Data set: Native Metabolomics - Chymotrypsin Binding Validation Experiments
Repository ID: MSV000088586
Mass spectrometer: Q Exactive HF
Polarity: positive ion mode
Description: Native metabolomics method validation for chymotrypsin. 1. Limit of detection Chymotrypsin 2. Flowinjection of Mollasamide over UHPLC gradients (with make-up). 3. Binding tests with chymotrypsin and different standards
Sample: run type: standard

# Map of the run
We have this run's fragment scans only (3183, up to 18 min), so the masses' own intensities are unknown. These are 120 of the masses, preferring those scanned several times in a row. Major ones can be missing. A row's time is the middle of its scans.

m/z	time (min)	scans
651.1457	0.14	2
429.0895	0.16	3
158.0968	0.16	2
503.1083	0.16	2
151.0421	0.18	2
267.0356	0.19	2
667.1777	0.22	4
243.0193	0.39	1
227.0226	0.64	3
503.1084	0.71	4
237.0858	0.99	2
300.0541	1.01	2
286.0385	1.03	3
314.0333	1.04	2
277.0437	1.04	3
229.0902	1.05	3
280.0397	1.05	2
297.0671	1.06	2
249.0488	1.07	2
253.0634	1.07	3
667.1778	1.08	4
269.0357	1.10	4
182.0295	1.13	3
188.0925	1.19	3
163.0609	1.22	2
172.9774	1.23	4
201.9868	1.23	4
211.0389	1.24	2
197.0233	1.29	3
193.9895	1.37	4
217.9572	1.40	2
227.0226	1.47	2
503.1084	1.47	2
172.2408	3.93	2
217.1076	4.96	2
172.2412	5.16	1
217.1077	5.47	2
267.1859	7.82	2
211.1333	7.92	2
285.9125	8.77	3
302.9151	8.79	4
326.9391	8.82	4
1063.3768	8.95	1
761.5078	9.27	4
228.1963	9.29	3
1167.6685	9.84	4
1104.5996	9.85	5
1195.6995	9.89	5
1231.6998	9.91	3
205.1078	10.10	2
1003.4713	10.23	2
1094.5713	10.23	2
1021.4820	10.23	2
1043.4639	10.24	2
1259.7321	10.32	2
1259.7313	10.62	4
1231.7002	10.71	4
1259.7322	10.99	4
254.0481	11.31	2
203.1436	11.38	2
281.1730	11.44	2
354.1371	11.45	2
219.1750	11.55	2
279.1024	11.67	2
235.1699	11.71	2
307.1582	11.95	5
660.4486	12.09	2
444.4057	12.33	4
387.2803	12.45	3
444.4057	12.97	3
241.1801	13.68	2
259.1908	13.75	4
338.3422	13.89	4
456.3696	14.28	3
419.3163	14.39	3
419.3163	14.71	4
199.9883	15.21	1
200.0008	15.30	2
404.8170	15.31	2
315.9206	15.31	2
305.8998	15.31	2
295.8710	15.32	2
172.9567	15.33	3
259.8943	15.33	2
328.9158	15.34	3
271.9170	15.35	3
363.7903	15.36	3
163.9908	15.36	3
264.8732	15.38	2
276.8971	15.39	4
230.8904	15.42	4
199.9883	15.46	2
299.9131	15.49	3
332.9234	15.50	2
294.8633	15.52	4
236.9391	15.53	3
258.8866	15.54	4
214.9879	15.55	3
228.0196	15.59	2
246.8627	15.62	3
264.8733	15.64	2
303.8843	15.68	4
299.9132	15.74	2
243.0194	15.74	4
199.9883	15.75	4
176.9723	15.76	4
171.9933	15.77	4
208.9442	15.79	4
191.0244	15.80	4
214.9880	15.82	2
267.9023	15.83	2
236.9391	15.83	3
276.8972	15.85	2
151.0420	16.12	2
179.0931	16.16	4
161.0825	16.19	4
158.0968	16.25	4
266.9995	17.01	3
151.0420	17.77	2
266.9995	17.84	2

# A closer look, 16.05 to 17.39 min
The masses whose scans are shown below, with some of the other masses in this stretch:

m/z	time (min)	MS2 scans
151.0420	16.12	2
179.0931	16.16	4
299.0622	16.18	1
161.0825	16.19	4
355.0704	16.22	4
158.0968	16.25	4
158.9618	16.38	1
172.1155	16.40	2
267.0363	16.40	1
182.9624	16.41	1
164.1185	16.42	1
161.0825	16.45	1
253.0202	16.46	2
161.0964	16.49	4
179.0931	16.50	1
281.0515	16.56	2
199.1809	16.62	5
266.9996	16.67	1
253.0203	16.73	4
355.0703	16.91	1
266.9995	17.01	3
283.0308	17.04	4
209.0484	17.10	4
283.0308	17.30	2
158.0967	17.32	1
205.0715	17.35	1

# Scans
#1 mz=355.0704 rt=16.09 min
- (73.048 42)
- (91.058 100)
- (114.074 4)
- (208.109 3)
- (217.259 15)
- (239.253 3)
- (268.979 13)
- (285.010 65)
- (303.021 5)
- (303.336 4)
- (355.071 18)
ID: Likely siloxane background ion.

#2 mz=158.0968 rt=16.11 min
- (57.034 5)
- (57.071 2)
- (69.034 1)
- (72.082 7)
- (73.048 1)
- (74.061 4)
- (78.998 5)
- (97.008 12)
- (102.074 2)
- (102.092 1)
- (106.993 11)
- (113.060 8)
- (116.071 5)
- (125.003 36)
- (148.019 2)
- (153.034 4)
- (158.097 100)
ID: No confident formula. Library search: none.

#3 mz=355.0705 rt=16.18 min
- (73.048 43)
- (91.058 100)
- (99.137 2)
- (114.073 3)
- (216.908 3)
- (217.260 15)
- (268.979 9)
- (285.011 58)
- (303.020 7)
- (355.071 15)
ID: Likely siloxane background ion.

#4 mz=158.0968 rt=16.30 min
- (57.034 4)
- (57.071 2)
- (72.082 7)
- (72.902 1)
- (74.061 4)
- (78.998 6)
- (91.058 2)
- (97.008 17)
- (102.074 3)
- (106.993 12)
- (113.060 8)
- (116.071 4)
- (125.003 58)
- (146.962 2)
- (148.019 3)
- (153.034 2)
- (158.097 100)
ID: Best ion formula, uncertain: C11H12N+. May be an in-source fragment.

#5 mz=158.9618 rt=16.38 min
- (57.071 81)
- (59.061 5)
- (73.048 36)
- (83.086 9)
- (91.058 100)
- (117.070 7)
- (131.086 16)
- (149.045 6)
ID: Likely salt cluster ion. A better scan would help confirm this.

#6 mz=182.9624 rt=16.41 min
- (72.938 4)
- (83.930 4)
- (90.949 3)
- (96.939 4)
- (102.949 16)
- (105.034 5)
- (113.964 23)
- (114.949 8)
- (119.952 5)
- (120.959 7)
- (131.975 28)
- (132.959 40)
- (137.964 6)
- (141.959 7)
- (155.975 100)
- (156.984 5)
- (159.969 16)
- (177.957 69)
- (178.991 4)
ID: Likely inorganic or metal-containing ion.

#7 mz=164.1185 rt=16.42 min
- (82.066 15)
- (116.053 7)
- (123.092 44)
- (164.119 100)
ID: Composition C9H14N3+; not identified further.
Fragment ions:
- 82.066: C5H8N+ (loss of C4H6N2)
- 123.092: C7H11N2+ (loss of C2H3N)
- 164.119: precursor

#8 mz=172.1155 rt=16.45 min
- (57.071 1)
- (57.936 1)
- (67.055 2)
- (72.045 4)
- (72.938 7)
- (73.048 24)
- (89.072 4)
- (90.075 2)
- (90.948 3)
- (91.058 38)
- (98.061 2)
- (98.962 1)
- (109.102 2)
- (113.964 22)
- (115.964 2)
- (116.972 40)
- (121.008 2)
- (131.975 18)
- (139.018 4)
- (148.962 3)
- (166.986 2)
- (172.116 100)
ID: No confident formula. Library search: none.

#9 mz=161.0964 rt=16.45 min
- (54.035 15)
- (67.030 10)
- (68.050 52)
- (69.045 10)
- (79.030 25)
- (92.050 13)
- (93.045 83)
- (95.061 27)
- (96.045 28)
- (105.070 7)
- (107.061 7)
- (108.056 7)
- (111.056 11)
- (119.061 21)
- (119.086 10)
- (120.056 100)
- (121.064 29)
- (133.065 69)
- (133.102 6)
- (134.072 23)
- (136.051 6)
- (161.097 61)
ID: Best ion formula, uncertain: C11H13O+.

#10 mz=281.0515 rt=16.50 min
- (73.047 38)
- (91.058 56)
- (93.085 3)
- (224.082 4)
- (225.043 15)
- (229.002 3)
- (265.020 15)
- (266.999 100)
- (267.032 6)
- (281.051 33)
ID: Likely siloxane background ion.

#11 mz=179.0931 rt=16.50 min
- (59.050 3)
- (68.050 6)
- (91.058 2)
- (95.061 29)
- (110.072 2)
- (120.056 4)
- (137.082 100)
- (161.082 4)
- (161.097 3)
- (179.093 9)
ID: Composition C8H11N4O+; not identified further.
Fragment ions:
- 68.050: C4H6N+ (loss of C4H5N3O)
- 95.061: C5H7N2+ (loss of C3H4N2O)
- 120.056: C6H6N3+ (loss of C2H5NO)
- 137.082: C6H9N4+ (loss of C2H2O)
- 161.082: C8H9N4+ (loss of H2O)
- 179.093: precursor

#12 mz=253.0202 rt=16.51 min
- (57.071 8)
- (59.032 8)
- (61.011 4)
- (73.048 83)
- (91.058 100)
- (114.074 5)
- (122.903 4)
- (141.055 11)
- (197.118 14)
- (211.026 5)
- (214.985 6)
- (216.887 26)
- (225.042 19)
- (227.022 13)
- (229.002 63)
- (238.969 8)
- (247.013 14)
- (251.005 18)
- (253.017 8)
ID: Likely iron adduct ion: FeC7H17O4S+.

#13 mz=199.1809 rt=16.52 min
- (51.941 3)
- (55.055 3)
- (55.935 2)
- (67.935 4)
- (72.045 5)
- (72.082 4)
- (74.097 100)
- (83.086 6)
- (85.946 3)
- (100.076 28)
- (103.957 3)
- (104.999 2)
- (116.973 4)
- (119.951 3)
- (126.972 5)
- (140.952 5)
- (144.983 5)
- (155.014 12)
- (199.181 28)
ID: Best ion formula, uncertain: C11H23N2O+. This spectrum alone may not be enough to confirm it.
Structure candidates for C11H22N2O [M+H]+, most likely first:
- 3-cyclohexyl-1,1-diethylurea, CCN(CC)C(=O)NC1CCCCC1 (0.14)
- none of these (0.86)
Fragment ions:
- 72.045: C3H6NO+ (loss of C8H17N)
- 72.082: C4H10N+ (loss of C7H13NO)
- 74.097: C4H12N+ (loss of C7H11NO)
- 83.086: C6H11+ (loss of C5H12N2O)
- 100.076: C5H10NO+ (loss of C6H13N)
- 199.181: precursor

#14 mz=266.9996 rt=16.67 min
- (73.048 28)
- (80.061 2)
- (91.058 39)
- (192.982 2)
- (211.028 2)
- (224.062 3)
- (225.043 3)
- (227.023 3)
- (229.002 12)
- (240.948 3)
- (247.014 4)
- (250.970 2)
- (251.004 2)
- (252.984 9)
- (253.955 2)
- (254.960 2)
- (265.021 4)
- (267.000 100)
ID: Likely metal adduct ion.

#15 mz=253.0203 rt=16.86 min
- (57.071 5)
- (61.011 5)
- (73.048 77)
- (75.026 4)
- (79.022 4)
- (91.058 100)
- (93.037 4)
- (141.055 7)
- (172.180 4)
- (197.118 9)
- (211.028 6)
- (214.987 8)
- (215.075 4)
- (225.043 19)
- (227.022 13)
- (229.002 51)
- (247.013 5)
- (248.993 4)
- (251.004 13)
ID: Likely iron adduct ion: FeC7H17O4S+.

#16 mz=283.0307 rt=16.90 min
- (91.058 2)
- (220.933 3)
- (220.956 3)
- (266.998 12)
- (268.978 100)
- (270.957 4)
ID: Likely inorganic or metal-containing ion.

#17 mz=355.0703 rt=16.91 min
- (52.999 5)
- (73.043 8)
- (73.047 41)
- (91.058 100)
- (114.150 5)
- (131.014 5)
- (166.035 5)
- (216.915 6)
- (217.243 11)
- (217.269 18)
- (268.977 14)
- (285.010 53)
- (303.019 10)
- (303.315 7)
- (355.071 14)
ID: Likely siloxane background ion.

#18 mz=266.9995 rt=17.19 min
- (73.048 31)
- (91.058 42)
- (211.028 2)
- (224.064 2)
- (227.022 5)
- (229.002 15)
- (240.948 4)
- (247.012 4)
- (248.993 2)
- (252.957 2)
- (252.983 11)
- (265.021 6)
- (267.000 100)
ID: Likely metal adduct ion.

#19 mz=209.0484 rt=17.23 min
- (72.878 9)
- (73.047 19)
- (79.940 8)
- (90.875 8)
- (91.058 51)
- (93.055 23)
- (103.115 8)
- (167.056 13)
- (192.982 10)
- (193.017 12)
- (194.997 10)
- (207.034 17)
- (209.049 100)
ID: Likely metal adduct ion.

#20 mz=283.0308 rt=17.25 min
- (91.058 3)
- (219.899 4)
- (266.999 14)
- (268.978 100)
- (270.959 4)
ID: Likely inorganic or metal-containing ion.

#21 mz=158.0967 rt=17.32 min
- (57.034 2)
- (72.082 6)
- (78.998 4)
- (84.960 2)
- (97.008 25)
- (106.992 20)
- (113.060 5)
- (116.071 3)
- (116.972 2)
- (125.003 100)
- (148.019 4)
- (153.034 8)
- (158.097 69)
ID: Best ion formula, uncertain: C11H12N+. May be an in-source fragment. Some main peaks are unassigned, so the spectrum may be mixed.

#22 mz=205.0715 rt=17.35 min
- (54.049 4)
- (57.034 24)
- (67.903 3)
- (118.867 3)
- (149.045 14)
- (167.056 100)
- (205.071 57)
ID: Likely siloxane background ion.

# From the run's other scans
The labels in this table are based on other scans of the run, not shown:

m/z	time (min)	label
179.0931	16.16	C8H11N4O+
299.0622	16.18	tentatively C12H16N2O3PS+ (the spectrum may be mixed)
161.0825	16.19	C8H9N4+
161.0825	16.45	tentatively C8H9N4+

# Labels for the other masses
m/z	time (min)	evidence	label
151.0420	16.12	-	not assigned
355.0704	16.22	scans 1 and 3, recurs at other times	probably a siloxane background ion (perhaps background, or a peak's tail)
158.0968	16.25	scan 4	tentatively C11H12N+
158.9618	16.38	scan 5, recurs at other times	probably a salt cluster ion (perhaps background, or a peak's tail)
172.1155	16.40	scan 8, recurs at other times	not assigned (perhaps background, or a peak's tail)
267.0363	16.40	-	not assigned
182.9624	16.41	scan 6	probably an inorganic or metal-containing ion
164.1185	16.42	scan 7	C9H14N3+
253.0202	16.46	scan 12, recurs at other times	probably an iron adduct ion (perhaps background, or a peak's tail)
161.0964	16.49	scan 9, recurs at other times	tentatively C11H13O+ (perhaps background, or a peak's tail)
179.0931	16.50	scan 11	C8H11N4O+
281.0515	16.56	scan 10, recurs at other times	probably a siloxane background ion (perhaps background, or a peak's tail)
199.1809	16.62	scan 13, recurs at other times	tentatively C11H23N2O+ (perhaps background, or a peak's tail)
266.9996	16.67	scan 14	probably a metal adduct ion
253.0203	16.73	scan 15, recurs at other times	probably an iron adduct ion (perhaps background, or a peak's tail)
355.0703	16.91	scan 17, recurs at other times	probably a siloxane background ion (perhaps background, or a peak's tail)
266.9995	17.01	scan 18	probably a metal adduct ion
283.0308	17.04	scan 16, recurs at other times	probably an inorganic or metal-containing ion (perhaps background, or a peak's tail)
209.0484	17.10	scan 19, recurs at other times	probably a metal adduct ion (perhaps background, or a peak's tail)
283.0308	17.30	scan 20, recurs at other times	probably an inorganic or metal-containing ion (perhaps background, or a peak's tail)
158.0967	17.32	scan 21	tentatively C11H12N+ (the spectrum may be mixed)
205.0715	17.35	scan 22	probably a siloxane background ion